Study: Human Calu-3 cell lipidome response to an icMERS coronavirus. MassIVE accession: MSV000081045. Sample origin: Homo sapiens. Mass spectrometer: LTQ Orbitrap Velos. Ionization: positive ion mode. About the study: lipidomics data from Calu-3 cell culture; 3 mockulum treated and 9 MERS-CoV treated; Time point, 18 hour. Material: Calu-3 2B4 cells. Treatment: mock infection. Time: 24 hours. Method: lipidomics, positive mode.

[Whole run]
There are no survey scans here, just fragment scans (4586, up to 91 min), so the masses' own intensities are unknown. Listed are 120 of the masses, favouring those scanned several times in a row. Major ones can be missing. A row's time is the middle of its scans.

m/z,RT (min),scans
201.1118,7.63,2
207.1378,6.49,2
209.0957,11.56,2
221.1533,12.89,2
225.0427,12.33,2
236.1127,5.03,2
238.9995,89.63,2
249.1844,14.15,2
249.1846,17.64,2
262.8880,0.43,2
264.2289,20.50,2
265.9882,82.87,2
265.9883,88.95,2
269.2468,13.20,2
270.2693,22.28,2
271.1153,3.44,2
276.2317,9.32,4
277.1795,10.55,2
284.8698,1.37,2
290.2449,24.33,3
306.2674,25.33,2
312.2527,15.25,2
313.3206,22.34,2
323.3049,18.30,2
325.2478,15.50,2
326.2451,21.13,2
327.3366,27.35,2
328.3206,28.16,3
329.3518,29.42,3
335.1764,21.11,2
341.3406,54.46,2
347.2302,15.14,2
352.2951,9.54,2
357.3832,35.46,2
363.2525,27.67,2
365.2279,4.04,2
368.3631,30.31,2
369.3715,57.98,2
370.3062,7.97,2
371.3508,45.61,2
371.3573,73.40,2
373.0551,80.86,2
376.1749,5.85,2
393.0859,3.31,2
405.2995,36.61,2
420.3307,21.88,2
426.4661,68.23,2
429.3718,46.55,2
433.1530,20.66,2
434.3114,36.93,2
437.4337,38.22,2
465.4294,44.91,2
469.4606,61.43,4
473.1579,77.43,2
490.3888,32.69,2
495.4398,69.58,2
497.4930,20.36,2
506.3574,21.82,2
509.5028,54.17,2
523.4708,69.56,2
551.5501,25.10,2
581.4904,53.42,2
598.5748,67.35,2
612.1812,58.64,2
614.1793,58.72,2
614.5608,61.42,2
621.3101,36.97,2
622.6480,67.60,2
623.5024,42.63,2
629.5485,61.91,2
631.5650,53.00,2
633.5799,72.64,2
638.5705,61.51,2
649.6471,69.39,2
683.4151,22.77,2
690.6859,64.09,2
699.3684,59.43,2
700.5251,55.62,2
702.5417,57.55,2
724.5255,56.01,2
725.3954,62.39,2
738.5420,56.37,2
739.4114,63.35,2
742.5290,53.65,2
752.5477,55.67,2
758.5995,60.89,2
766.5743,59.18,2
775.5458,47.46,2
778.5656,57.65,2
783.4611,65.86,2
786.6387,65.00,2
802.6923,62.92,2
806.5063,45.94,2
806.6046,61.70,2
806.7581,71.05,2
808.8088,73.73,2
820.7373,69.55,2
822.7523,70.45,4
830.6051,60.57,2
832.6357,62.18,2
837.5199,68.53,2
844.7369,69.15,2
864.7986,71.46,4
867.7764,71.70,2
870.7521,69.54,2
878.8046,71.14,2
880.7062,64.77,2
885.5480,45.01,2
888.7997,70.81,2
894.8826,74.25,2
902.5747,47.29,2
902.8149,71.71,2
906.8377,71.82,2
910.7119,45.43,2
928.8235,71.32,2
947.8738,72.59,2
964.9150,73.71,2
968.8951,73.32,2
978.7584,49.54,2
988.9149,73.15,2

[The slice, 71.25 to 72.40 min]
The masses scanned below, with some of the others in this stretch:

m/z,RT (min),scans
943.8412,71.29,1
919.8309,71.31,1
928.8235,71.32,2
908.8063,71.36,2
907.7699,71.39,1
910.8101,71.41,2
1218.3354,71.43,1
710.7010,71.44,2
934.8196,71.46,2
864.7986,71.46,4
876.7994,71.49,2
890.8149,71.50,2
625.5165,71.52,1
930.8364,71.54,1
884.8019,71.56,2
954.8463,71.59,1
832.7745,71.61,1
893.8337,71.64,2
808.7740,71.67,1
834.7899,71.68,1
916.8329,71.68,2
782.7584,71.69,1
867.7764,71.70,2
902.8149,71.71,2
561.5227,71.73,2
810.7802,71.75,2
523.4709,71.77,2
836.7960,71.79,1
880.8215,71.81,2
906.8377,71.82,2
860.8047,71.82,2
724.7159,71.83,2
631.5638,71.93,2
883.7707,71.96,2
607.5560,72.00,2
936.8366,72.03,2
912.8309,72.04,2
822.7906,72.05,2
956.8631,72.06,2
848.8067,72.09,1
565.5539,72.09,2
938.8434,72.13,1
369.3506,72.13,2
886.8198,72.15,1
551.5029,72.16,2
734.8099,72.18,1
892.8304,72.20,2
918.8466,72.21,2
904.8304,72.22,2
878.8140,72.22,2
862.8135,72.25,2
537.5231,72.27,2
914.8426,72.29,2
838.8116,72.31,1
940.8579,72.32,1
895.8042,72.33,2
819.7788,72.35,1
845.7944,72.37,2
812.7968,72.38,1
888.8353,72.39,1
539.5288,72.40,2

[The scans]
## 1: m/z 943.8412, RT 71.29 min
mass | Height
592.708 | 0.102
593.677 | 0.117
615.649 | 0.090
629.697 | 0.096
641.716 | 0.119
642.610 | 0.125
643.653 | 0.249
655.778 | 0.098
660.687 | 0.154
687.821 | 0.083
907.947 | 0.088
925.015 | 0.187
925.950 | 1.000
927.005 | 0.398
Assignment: Ion formula probably C59H111N2O6+. Another ion of the same compound would help confirm this.

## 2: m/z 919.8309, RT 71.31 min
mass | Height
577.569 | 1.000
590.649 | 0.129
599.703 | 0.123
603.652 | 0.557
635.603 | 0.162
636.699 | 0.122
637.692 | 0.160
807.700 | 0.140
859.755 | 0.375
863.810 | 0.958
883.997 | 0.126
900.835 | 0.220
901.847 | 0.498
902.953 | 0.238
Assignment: Ion formula probably C57H109N2O6+. The selected precursor is its M+2 isotope peak.

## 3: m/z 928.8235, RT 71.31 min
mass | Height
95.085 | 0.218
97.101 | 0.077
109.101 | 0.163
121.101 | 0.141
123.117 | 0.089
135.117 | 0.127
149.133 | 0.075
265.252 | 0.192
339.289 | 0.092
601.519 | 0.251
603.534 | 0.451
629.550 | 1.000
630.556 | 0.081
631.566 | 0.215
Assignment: Ion formula probably C59H108NO6+.

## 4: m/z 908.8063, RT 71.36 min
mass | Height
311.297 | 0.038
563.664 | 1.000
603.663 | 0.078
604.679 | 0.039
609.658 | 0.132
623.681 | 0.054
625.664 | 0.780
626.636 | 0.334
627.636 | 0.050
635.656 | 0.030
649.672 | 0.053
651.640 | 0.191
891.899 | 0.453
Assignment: Ion formula probably C59H106NO5+. Another ion of the same compound would help confirm this.

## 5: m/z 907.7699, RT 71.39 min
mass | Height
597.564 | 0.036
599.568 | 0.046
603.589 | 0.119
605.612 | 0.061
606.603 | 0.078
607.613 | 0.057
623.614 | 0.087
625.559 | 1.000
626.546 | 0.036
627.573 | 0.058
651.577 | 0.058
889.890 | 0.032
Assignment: Composition C57H104NaO6+; not identified further. A better scan would help confirm this.

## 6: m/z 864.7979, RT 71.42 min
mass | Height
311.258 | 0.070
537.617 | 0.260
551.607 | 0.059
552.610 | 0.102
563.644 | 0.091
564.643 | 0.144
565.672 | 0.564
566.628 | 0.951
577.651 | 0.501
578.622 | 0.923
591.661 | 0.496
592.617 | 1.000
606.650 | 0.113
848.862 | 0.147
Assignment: Ion formula probably C54H106NO6+.

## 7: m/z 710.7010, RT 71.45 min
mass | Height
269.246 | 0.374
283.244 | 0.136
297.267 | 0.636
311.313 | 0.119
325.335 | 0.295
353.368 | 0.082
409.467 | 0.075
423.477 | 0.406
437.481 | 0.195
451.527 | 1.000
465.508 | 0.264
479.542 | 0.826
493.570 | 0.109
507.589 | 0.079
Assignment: Ion formula probably C45H92NO4+.

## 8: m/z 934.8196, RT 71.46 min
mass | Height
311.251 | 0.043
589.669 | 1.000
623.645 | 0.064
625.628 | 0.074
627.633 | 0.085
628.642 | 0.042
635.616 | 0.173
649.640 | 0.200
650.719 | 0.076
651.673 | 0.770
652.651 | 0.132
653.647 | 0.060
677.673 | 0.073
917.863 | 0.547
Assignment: Ion formula probably C61H108NO5+. A better scan would help confirm this.

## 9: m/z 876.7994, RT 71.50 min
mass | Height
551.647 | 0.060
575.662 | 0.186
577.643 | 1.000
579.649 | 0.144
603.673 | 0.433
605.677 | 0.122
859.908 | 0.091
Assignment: Composition C55H106NO6+; not identified further. A better scan would help confirm this. Some main peaks are unassigned, so the spectrum may be mixed.

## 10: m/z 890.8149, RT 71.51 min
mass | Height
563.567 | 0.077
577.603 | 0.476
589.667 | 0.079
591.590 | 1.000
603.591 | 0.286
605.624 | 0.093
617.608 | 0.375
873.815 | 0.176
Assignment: Ion formula probably C56H108NO6+.

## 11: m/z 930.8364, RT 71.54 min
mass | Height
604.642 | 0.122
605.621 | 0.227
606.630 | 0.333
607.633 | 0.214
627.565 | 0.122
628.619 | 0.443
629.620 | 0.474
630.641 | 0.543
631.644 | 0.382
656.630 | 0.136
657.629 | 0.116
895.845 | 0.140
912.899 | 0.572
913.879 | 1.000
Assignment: Ion formula probably C59H110NO6+. The selected precursor is its M+2 isotope peak.

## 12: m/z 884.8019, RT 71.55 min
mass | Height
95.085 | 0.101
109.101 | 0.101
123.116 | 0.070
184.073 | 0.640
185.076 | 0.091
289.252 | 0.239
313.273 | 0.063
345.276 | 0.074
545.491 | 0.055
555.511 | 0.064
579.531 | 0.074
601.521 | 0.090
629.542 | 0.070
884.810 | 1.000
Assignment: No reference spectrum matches. No confident formula. Fragments with one fitting formula: 109.101 C8H13+, 95.085 C7H11+.

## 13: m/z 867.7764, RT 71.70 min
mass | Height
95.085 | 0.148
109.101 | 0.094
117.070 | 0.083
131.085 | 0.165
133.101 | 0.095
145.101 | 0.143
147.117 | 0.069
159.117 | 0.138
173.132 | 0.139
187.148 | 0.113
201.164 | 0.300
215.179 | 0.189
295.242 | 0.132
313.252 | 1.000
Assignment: Ion formula probably C57H103O5+.
Peak assignments:
m/z 313.252 C22H33O+
m/z 295.242 C22H31+
m/z 215.179 C16H23+
m/z 201.164 C15H21+
m/z 187.148 C14H19+
m/z 173.132 C13H17+
m/z 159.117 C12H15+
m/z 147.117 C11H15+
m/z 145.101 C11H13+
m/z 133.101 C10H13+
m/z 131.085 C10H11+
m/z 117.070 C9H9+
m/z 109.101 C8H13+
m/z 95.085 C7H11+

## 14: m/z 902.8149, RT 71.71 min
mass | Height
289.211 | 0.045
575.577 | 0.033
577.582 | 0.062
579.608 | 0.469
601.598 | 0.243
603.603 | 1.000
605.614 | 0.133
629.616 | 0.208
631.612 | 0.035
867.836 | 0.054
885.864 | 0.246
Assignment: Composition C57H108NO6+; not identified further. A better scan would help confirm this.

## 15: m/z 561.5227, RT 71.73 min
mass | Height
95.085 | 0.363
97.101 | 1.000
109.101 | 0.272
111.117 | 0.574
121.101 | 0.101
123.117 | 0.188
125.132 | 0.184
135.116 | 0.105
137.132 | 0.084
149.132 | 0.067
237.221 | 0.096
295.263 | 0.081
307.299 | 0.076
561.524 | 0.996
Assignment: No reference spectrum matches. Formula candidates: C37H69O3+ 0.86. If C37H69O3+: peaks explained: 307.299 C21H39O+, 295.263 C19H35O2+, 237.221 C16H29O+, 149.132 C11H17+, 137.132 C10H17+, 135.116 C10H15+, 125.132 C9H17+, 123.117 C9H15+, 121.101 C9H13+, 111.117 C8H15+, 109.101 C8H13+, 97.101 C7H13+, 95.085 C7H11+.

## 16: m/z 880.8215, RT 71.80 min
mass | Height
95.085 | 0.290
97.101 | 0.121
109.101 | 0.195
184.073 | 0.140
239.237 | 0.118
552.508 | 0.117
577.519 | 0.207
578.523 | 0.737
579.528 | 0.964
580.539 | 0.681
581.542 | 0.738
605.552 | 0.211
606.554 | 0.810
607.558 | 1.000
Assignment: Ion formula probably C55H108NO6+. The selected precursor is its M+2 isotope peak.

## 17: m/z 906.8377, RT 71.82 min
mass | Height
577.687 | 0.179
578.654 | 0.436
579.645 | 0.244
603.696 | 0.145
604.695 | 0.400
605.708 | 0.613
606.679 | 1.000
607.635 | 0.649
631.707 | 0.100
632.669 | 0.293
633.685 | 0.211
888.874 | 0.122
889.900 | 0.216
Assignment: Ion formula probably C57H110NO6+. The selected precursor is its M+2 isotope peak.

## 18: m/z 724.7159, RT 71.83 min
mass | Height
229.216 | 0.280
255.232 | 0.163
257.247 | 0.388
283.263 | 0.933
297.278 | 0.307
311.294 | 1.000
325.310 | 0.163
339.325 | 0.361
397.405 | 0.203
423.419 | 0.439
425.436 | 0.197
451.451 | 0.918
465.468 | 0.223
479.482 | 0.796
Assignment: Ion formula probably C46H94NO4+.
Peak assignments:
m/z 479.482 C32H63O2+
m/z 465.468 C31H61O2+
m/z 451.451 C30H59O2+
m/z 425.436 C28H57O2+
m/z 423.419 C28H55O2+
m/z 397.405 C26H53O2+
m/z 339.325 C22H43O2+
m/z 325.310 C21H41O2+
m/z 311.294 C20H39O2+
m/z 297.278 C19H37O2+
m/z 283.263 C18H35O2+
m/z 257.247 C16H33O2+
m/z 255.232 C16H31O2+
m/z 229.216 C14H29O2+

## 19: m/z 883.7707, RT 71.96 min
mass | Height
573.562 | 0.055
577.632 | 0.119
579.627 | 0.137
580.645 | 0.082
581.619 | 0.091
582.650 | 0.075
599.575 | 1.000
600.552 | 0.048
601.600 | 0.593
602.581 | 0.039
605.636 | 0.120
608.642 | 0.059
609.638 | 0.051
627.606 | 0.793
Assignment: Ion C55H104NaO6+, likely [M+Na]+ of C55H104O6; structure open. Likely class: Glycerolipids. A better scan would help confirm this.
Peak assignments:
m/z 573.562 C39H73O2+

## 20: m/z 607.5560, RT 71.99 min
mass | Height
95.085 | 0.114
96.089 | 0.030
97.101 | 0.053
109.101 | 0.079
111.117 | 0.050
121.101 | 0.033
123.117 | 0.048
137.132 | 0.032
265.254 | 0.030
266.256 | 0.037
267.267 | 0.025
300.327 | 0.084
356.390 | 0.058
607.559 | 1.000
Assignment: Ion formula probably C39H73O4+. The selected precursor is its M+2 isotope peak.

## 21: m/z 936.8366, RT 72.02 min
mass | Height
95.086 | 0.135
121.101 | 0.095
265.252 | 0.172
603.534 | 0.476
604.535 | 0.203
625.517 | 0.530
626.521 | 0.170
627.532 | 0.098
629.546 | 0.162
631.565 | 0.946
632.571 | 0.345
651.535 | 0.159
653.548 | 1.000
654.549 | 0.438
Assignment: Ion formula probably C61H110NO5+.
Peak assignments:
m/z 653.548 C43H73O4+
m/z 651.535 C43H71O4+
m/z 631.565 C41H75O4+
m/z 627.532 C41H71O4+
m/z 625.517 C41H69O4+
m/z 603.534 C39H71O4+
m/z 265.252 C18H33O+
m/z 121.101 C9H13+
m/z 95.086 C7H11+

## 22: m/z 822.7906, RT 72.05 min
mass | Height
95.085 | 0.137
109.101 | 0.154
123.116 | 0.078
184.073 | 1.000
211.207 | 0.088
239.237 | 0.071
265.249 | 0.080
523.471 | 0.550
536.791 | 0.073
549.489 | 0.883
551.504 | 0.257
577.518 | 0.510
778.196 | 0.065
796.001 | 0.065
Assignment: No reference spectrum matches. No confident formula. Fragments with one fitting formula: 109.101 C8H13+, 95.085 C7H11+.

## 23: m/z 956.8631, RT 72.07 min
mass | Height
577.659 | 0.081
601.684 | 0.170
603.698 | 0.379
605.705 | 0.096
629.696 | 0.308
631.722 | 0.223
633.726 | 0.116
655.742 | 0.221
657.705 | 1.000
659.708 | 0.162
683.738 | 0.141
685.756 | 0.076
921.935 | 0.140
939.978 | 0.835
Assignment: Ion formula probably C61H114NO6+.

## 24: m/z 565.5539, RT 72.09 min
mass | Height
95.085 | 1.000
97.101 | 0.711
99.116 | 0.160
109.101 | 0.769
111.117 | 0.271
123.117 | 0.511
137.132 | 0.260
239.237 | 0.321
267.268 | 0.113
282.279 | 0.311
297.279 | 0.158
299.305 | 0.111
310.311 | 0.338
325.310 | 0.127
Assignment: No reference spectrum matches. Formula candidates: C37H73O3+ 0.76. If right, neutral C37H72O3, [M+H]+. If C37H73O3+: peaks explained: 325.310 C21H41O2+, 297.279 C19H37O2+, 267.268 C18H35O+, 239.237 C16H31O+, 137.132 C10H17+, 123.117 C9H15+, 111.117 C8H15+, 109.101 C8H13+, 99.116 C7H15+, 97.101 C7H13+, 95.085 C7H11+.

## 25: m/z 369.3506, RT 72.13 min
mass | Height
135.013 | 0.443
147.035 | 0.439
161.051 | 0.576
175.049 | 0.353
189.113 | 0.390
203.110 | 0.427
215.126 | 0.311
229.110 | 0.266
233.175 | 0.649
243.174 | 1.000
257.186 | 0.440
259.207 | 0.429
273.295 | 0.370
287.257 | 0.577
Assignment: Composition C27H45+; not identified further. A better scan would help confirm this. Some main peaks are unassigned, so the spectrum may be mixed.

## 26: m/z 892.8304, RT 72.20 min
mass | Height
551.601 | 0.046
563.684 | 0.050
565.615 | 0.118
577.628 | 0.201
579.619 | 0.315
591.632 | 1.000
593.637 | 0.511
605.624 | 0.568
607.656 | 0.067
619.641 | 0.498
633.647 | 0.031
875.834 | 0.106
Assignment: Ion formula probably C56H110NO6+.
Peak assignments:
m/z 619.641 C42H83O2+
m/z 605.624 C41H81O2+
m/z 577.628 C40H81O+

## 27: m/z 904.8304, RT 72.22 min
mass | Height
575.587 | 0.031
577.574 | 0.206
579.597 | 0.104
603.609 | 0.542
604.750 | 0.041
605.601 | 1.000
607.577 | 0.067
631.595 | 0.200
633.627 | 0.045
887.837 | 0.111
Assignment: Ion formula probably C57H110NO6+.

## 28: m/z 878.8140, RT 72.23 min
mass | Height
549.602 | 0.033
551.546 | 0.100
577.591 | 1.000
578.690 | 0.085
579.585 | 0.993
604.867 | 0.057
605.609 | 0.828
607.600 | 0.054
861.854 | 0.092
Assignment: Ion formula probably C55H108NO6+. A better scan would help confirm this.
Peak assignments:
m/z 607.600 C40H79O3+
m/z 577.591 C39H77O2+

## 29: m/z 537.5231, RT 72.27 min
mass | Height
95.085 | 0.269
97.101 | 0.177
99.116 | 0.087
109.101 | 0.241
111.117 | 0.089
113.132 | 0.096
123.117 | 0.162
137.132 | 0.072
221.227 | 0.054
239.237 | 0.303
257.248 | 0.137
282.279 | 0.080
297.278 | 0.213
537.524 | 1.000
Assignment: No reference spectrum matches. Formula candidates: C35H69O3+ 0.83. If right, neutral C35H68O3, [M+H]+. If C35H69O3+: assigned product ions: 297.278 C19H37O2+, 257.248 C16H33O2+, 239.237 C16H31O+, 221.227 C16H29+, 137.132 C10H17+, 123.117 C9H15+, 113.132 C8H17+, 111.117 C8H15+, 109.101 C8H13+, 99.116 C7H15+, 97.101 C7H13+, 95.085 C7H11+.

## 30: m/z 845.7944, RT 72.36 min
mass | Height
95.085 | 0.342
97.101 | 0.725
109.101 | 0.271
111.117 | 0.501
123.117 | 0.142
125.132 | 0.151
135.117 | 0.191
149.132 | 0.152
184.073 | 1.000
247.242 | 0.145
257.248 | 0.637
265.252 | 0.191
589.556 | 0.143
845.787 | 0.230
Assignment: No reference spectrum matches. No confident formula. Fragments with one fitting formula: 149.132 C11H17+, 135.117 C10H15+, 125.132 C9H17+, 123.117 C9H15+, 111.117 C8H15+, 109.101 C8H13+, 97.101 C7H13+, 95.085 C7H11+.

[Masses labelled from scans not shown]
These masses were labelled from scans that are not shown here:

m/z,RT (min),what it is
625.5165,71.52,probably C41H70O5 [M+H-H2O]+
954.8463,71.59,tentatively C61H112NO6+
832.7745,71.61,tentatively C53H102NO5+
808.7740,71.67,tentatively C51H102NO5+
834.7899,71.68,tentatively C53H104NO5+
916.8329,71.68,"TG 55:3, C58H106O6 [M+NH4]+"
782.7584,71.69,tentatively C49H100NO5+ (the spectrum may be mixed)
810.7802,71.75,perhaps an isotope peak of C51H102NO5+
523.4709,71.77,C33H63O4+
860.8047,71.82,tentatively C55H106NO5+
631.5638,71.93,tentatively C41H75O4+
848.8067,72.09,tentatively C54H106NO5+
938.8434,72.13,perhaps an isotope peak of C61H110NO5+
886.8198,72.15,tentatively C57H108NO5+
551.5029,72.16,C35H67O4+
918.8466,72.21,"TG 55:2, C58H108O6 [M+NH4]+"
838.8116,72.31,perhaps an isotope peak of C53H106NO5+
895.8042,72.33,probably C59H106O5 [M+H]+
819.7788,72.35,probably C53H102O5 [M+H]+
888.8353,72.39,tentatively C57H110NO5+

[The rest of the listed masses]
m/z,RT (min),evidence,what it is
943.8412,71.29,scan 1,tentatively C59H111N2O6+
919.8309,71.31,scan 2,perhaps an isotope peak of C57H109N2O6+
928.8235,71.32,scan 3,perhaps an isotope peak of C59H108NO6+
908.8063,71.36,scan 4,tentatively C59H106NO5+
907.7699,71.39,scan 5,probably C57H104NaO6+
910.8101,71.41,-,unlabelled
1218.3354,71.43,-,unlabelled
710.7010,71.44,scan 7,tentatively C45H92NO4+
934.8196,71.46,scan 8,tentatively C61H108NO5+
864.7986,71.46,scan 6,tentatively C54H106NO6+
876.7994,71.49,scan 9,probably C55H106NO6+ (the spectrum may be mixed)
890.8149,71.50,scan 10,tentatively C56H108NO6+
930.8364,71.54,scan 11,perhaps an isotope peak of C59H110NO6+
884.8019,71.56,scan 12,unlabelled
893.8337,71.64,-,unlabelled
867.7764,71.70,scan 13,tentatively C57H103O5+
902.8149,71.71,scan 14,probably C57H108NO6+
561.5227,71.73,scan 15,unlabelled
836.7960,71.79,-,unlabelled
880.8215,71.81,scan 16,perhaps an isotope peak of C55H108NO6+
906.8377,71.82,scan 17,perhaps an isotope peak of C57H110NO6+
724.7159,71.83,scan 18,tentatively C46H94NO4+
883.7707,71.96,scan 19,probably C55H104O6 [M+Na]+
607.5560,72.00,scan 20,perhaps an isotope peak of C39H73O4+
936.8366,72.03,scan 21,tentatively C61H110NO5+
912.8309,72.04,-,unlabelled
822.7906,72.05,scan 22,unlabelled
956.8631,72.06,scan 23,tentatively C61H114NO6+
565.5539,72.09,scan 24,unlabelled
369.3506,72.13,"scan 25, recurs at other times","probably C27H45+ (the spectrum may be mixed) (perhaps background, or a peak's tail)"
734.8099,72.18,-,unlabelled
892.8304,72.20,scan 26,tentatively C56H110NO6+
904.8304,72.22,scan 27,tentatively C57H110NO6+
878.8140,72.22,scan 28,tentatively C55H108NO6+
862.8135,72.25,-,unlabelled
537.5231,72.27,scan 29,unlabelled
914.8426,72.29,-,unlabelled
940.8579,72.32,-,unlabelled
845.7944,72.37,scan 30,unlabelled
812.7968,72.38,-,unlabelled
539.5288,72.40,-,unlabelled